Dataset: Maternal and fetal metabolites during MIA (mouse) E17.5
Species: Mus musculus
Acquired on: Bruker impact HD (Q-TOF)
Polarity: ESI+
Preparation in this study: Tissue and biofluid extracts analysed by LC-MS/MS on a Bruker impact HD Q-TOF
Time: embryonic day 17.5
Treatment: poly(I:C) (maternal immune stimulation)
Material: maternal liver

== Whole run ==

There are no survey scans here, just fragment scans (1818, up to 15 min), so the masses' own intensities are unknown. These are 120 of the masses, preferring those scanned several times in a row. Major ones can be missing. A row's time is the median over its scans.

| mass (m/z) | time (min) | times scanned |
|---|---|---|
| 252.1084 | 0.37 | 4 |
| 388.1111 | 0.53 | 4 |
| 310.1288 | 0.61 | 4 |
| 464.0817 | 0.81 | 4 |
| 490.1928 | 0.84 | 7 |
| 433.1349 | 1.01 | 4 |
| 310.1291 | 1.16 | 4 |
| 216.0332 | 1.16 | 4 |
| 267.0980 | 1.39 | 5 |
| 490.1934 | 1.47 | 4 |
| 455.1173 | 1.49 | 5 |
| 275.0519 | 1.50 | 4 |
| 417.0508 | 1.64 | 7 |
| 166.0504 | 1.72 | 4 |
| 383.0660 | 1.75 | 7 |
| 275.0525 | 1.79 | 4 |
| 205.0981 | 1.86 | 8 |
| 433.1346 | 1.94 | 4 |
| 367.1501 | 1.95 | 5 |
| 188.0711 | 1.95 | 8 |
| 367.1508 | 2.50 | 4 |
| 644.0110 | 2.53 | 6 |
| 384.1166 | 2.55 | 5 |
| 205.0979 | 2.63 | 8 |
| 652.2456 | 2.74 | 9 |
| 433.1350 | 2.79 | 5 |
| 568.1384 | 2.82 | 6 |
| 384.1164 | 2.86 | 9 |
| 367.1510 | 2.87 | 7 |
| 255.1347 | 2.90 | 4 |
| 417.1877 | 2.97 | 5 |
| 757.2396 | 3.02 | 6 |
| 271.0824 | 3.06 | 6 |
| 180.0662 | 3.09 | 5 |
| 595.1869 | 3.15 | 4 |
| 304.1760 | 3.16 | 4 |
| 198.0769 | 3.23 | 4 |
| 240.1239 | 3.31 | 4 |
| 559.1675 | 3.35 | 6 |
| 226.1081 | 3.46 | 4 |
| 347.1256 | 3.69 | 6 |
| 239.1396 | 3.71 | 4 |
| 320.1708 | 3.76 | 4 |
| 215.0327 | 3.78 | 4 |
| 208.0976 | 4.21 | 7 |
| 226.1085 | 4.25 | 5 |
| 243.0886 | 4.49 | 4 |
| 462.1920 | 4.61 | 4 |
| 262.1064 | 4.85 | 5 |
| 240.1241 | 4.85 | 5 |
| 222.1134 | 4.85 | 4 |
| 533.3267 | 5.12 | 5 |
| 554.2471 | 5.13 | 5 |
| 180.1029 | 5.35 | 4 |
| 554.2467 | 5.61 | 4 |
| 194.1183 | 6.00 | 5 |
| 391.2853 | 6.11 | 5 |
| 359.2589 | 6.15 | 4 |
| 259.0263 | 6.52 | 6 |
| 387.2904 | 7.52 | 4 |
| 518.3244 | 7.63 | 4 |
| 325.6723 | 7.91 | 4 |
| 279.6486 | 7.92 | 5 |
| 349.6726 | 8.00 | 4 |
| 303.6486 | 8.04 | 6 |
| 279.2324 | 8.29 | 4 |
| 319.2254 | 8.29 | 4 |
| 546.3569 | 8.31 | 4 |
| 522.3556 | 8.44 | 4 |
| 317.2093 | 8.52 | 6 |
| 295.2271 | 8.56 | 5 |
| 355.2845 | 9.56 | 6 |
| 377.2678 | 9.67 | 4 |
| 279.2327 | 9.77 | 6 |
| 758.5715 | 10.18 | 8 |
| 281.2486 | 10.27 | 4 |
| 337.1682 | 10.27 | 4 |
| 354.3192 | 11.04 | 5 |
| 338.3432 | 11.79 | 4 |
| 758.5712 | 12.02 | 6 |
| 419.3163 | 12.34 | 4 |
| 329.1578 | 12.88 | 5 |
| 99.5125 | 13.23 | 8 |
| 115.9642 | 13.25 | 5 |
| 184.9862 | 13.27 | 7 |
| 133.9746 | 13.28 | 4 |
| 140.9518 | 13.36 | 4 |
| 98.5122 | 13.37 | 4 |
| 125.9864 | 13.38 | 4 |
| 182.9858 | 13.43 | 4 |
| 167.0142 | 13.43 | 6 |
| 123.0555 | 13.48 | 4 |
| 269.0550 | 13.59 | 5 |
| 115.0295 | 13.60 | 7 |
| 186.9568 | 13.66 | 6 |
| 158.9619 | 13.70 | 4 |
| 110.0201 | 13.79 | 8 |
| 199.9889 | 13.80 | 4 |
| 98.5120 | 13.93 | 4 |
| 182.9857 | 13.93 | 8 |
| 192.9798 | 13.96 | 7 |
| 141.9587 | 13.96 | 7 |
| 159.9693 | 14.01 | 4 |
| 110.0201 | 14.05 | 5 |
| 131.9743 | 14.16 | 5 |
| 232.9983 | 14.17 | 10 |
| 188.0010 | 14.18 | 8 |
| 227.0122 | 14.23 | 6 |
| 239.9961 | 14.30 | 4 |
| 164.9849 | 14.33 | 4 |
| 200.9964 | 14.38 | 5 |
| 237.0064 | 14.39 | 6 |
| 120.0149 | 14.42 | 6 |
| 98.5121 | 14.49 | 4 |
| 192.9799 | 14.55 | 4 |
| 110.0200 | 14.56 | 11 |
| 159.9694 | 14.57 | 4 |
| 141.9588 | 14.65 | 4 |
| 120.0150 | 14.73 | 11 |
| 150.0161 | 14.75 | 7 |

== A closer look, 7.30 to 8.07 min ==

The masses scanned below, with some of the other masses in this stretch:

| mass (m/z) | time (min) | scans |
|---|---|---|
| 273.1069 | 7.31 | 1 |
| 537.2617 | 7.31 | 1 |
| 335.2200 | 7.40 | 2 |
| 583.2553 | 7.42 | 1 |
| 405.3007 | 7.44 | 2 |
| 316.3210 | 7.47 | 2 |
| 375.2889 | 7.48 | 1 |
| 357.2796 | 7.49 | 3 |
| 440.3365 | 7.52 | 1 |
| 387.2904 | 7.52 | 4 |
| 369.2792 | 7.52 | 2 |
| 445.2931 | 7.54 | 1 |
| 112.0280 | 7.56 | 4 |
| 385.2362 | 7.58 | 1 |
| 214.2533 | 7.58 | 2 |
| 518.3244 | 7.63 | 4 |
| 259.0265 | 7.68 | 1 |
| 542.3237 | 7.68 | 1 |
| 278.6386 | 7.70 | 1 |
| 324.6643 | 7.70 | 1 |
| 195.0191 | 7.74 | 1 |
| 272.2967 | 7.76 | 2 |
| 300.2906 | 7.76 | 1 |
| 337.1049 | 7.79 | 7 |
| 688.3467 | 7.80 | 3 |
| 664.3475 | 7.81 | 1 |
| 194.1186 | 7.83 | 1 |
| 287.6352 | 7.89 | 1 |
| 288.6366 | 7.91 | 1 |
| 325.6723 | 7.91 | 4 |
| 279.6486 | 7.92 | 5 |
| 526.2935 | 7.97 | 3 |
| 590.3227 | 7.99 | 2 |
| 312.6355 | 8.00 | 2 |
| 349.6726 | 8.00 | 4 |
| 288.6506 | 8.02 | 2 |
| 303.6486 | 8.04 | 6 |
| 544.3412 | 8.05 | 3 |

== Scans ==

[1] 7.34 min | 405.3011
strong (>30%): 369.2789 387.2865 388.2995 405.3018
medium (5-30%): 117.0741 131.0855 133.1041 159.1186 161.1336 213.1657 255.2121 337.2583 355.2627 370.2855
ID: Composition C25H41O4+; not identified further. (p = 0.98). Class: Steroids and steroid derivatives.
Peak formulas, by exact mass:
- m/z 131.0855 C10H11+
- m/z 161.1336 C12H17+
- m/z 213.1657 C16H21+ loss of C9H20O4
- m/z 255.2121 C19H27+ loss of C6H14O4
- m/z 355.2627 C24H35O2+
- m/z 369.2789 C25H37O2+ loss of 2 H2O
- m/z 405.3018 C25H41O4+ (precursor)
Candidates for C25H40O4 [M+H]+, with the chance of each:
- COC(=O)CCC(C)C1CCC2C3CCC4CC(O)CCC4(C)C3C3OC3C12C, p=0.07
- COC(=O)CCC(C)C1CCC2C3C(=O)CC4CC(O)CCC4(C)C3CCC12C, p=0.04
- something else, p=0.89

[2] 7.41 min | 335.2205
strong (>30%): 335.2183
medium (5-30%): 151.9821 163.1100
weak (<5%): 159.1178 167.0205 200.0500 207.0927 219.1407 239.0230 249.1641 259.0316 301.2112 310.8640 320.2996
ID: Tentative composition C18H32NaO4+. This ion alone may not settle the call.

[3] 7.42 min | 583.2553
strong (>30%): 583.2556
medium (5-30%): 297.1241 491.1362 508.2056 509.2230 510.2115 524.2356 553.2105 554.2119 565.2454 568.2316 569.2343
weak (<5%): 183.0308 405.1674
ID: Tentative composition C33H35N4O6+. (p = 0.61).
Peak formulas, by exact mass:
- m/z 297.1241 C17H17N2O3+
- m/z 509.2230 C30H29N4O4+ loss of C3H6O2
- m/z 553.2105 C31H29N4O6+ loss of C2H6
- m/z 565.2454 C33H33N4O5+ loss of H2O
- m/z 583.2556 C33H35N4O6+ (precursor)

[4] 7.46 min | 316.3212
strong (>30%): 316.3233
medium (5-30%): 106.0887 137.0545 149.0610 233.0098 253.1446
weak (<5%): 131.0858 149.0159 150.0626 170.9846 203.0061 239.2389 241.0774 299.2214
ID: Tentative composition C19H42NO2+.

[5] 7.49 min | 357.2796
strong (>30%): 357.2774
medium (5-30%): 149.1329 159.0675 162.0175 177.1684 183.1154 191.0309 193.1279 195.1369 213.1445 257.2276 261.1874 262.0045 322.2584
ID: Tentative composition C24H37O2+.

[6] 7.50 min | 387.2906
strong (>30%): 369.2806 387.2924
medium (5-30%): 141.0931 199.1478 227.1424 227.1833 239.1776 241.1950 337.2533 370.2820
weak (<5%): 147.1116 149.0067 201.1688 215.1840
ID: Tentative composition C25H39O3+. This ion alone may not settle the call. (p = 0.78).
Peak formulas, by exact mass:
- m/z 199.1478 C15H19+ loss of C10H20O3
- m/z 227.1424 C16H19O+ loss of C9H20O2
- m/z 241.1950 C18H25+ loss of C7H14O3
- m/z 337.2533 C24H33O+
- m/z 369.2806 C25H37O2+ loss of H2O
- m/z 387.2924 C25H39O3+ (precursor)

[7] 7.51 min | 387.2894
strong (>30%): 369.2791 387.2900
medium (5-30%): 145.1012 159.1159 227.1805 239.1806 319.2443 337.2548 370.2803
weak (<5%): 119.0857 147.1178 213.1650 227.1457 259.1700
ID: Composition C25H39O3+; not identified further. (p = 1.00). Class: Steroids and steroid derivatives.
Peak formulas, by exact mass:
- m/z 145.1012 C11H13+
- m/z 147.1178 C11H15+
- m/z 159.1159 C12H15+
- m/z 213.1650 C16H21+ loss of C9H18O3
- m/z 227.1805 C17H23+ loss of C8H16O3
- m/z 239.1806 C18H23+ loss of C7H16O3
- m/z 259.1700 C17H23O2+ loss of C8H16O
- m/z 319.2443 C24H31+
- m/z 337.2548 C24H33O+
- m/z 369.2791 C25H37O2+ loss of H2O
- m/z 387.2900 C25H39O3+ (precursor)

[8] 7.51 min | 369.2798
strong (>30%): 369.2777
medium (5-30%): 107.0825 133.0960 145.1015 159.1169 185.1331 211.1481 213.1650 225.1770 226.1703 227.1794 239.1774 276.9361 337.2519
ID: Composition C25H37O2+; not identified further.

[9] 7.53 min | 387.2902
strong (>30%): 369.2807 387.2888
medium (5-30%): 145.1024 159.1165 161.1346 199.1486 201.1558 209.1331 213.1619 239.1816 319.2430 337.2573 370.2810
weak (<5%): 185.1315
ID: Composition C25H39O3+; not identified further. (p = 1.00). Class: Steroids and steroid derivatives.
Peak formulas, by exact mass:
- m/z 145.1024 C11H13+
- m/z 159.1165 C12H15+
- m/z 185.1315 C14H17+
- m/z 199.1486 C15H19+ loss of C10H20O3
- m/z 209.1331 C16H17+
- m/z 239.1816 C18H23+ loss of C7H16O3
- m/z 319.2430 C24H31+
- m/z 369.2807 C25H37O2+ loss of H2O
- m/z 387.2888 C25H39O3+ (precursor)

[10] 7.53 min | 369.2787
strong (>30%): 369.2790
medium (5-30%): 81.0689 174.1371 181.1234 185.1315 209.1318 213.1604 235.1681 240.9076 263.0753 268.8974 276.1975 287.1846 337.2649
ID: Tentative composition C25H37O2+.

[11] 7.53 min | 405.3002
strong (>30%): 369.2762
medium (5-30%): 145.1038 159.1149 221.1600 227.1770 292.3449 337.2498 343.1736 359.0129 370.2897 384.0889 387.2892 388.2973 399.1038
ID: Likely formula C25H40O4 ([M+H]+, ion C25H41O4+).

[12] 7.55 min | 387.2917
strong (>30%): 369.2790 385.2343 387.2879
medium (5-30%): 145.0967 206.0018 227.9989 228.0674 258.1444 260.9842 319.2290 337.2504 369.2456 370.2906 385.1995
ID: Tentative composition C25H39O3+. Some main peaks are unassigned, so the spectrum may be mixed.

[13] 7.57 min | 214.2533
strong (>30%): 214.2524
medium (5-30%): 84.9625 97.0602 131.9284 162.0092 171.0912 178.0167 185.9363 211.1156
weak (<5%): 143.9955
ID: Tentative composition C14H32N+.

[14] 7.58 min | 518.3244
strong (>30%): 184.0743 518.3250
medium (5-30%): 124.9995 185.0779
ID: Likely formula C26H48NO7P ([M+H]+, ion C26H49NO7P+). (p = 0.85). Class: Glycerophospholipids.
Peak formulas, by exact mass:
- m/z 124.9995 C2H6O4P+
- m/z 184.0743 C5H15NO4P+
- m/z 518.3250 C26H49NO7P+ (precursor)

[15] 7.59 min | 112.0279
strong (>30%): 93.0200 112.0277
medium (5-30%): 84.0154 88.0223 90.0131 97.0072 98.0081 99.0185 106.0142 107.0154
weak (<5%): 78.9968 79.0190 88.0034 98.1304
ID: Low-mass fragments fit 99.0185 C3H3N2O2+. Formula: undetermined. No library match.

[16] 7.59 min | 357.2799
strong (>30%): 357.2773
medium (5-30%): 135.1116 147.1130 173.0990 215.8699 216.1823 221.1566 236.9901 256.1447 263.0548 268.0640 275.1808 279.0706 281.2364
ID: Tentative composition C24H37O2+. A better scan would help confirm this. Some main peaks are unassigned, so the spectrum may be mixed.

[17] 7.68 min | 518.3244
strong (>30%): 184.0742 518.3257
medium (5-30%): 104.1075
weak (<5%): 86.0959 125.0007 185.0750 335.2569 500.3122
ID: Level 3: LPC 18:3 | C26H48NO7P | [M+H]+. Double-bond position and branching are not determined.
Peak formulas, by exact mass:
- m/z 104.1075 C5H14NO+
- m/z 125.0007 C2H6O4P+
- m/z 184.0742 C5H15NO4P+
- m/z 335.2569 C21H35O3+ loss of C5H14NO4P
- m/z 500.3122 C26H47NO6P+ loss of H2O
- m/z 518.3257 C26H49NO7P+ (precursor)

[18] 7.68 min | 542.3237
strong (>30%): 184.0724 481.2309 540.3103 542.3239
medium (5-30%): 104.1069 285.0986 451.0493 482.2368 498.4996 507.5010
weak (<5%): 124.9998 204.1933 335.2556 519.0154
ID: LPC 20:5, C28H48NO7P, [M+H]+; lysophosphatidylcholine by its class-specific fragments. Double-bond position and branching are not determined.
Peak formulas, by exact mass:
- m/z 104.1069 C5H14NO+
- m/z 124.9998 C2H6O4P+
- m/z 184.0724 C5H15NO4P+
- m/z 542.3239 C28H49NO7P+ (precursor)

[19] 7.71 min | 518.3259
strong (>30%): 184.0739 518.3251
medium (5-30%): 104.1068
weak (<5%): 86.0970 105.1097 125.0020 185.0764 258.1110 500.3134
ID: [M+H]+ of LPC 18:3, C26H48NO7P (rule-based lipid annotation). Double-bond position and branching are not determined.
Peak formulas, by exact mass:
- m/z 86.0970 C5H12N+
- m/z 104.1068 C5H14NO+
- m/z 184.0739 C5H15NO4P+
- m/z 500.3134 C26H47NO6P+ loss of H2O
- m/z 518.3251 C26H49NO7P+ (precursor)

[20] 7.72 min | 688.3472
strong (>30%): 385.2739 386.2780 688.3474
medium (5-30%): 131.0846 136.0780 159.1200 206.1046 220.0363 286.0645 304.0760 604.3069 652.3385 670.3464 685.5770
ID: [M+H]+ of C33H54NO12P; a weak lead is CCC=CCC=CCC=CCC=CCC=CCC=CCCC(=O)OC(CO)COP(=O)(O)OCCNCC1(O)OCC(O)C(O)C1O or something close to it. A better scan would help confirm this. (p = 0.50).
Peak formulas, by exact mass:
- m/z 131.0846 C10H11+
- m/z 220.0363 C7H11NO5P+
- m/z 604.3069 C32H47NO8P+
- m/z 688.3474 C33H55NO12P+ (precursor)
Candidates for C33H54NO12P [M+H]+, with the chance of each:
- CCC=CCC=CCC=CCC=CCC=CCC=CCCC(=O)OC(CO)COP(=O)(O)OCCNCC1(O)OCC(O)C(O)C1O, p=0.27
- CCC=CCC=CCC=CCC=CCC=CCC=CCCC(=O)OCC(O)COP(=O)(O)OCCNCC1(O)OCC(O)C(O)C1O, p=0.24
- something else, p=0.49

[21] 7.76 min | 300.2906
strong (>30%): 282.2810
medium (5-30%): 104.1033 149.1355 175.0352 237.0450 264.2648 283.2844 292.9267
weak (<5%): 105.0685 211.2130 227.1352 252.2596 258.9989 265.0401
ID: Likely formula C18H37NO2 ([M+H]+, ion C18H38NO2+). (p = 0.91).
Peak formulas, by exact mass:
- m/z 282.2810 C18H36NO+ loss of H2O

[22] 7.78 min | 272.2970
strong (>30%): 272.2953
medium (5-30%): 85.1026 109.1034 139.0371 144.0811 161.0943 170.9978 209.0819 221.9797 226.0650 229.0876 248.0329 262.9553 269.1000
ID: Tentative composition C17H38NO+. A better scan would help confirm this.

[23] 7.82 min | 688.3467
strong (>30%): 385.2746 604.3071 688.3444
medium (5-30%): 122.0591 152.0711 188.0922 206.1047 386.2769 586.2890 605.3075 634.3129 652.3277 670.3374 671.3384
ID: Tentative composition C33H55NO12P+. (p = 0.60).
Peak formulas, by exact mass:
- m/z 122.0591 C7H8NO+
- m/z 152.0711 C8H10NO2+
- m/z 188.0922 C8H14NO4+
- m/z 604.3071 C32H47NO8P+
- m/z 634.3129 C33H49NO9P+ loss of 3 H2O
- m/z 652.3277 C33H51NO10P+ loss of 2 H2O
- m/z 670.3374 C33H53NO11P+ loss of H2O
- m/z 688.3444 C33H55NO12P+ (precursor)
Candidates for C33H54NO12P [M+H]+, with the chance of each:
- CCC=CCC=CCC=CCC=CCC=CCC=CCCC(=O)OC(CO)COP(=O)(O)OCCNCC1(O)OCC(O)C(O)C1O, p=0.18
- CCC=CCC=CCC=CCC=CCC=CCC=CCCC(=O)OCC(O)COP(=O)(O)OCCNCC1(O)OCC(O)C(O)C1O, p=0.18
- something else, p=0.64

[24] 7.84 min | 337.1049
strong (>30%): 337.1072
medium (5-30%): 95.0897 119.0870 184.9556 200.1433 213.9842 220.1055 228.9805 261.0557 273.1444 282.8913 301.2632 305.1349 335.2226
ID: Low-mass fragments fit 119.0870 C9H11+. Formula: undetermined. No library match.

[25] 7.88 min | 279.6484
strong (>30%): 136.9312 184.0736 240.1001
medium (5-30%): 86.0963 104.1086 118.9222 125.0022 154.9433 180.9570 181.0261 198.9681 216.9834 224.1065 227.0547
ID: Formula: undetermined. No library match.

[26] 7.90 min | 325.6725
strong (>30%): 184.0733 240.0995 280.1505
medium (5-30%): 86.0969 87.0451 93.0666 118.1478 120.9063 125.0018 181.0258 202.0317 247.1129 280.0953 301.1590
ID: Low-mass fragments fit 87.0451 C4H7O2+, 86.0969 C5H12N+. Formula: undetermined. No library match.

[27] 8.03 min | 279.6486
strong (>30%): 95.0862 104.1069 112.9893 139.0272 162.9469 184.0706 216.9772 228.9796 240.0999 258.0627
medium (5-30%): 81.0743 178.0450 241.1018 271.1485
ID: Formula: undetermined. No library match.

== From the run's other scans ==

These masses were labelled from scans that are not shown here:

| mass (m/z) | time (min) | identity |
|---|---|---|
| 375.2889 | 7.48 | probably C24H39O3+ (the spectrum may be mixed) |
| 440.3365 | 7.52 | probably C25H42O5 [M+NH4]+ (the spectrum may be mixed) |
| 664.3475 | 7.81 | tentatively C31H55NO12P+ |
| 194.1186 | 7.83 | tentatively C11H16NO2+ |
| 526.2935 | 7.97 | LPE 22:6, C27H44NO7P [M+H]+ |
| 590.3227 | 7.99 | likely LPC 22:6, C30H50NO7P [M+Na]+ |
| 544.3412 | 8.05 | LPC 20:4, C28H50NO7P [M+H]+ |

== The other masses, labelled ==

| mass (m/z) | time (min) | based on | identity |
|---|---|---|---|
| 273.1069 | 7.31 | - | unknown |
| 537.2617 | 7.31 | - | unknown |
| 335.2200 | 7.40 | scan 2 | tentatively C18H32NaO4+ |
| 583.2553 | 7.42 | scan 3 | tentatively C33H35N4O6+ |
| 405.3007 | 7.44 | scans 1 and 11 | probably C25H40O4 [M+H]+ |
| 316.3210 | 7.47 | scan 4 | tentatively C19H42NO2+ |
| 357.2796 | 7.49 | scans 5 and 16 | tentatively C24H37O2+ |
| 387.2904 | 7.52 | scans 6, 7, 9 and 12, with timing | probably [M+H-2H2O]+ of the molecule that gives 440.3365 (C25H42O5) |
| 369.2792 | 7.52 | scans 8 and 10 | probably C25H37O2+ |
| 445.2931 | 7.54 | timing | probably [M+Na]+ of the molecule that gives 440.3365 (C25H42O5) |
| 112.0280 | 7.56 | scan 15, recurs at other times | unknown (perhaps background, or a peak's tail) |
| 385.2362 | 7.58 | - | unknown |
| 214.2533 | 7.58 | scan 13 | tentatively C14H32N+ |
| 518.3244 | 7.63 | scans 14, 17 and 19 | LPC 18:3, C26H48NO7P [M+H]+ |
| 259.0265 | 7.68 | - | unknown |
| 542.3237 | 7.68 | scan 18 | LPC 20:5, C28H48NO7P [M+H]+ |
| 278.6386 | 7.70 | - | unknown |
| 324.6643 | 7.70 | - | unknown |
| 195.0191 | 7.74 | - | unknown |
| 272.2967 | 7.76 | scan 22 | tentatively C17H38NO+ |
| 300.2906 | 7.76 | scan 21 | probably C18H37NO2 [M+H]+ |
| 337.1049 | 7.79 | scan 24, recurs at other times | unknown (perhaps background, or a peak's tail) |
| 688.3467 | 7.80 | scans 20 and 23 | tentatively CCC=CCC=CCC=CCC=CCC=CCC=CCCC(=O)OC(CO)COP(=O)(O)OCCNCC1(O)OCC(O)C(O)C1O or an isomer, C33H54NO12P [M+H]+ |
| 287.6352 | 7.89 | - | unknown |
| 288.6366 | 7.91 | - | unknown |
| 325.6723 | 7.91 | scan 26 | unknown |
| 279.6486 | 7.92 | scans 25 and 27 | unknown |
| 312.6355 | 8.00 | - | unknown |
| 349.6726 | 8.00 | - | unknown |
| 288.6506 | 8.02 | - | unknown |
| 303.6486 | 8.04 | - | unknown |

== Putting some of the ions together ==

- At 7.52 min, 3 masses probably come from one molecule, C25H42O5: 440.3365 [M+NH4]+, 445.2931 [M+Na]+ and 387.2904 [M+H-2H2O]+.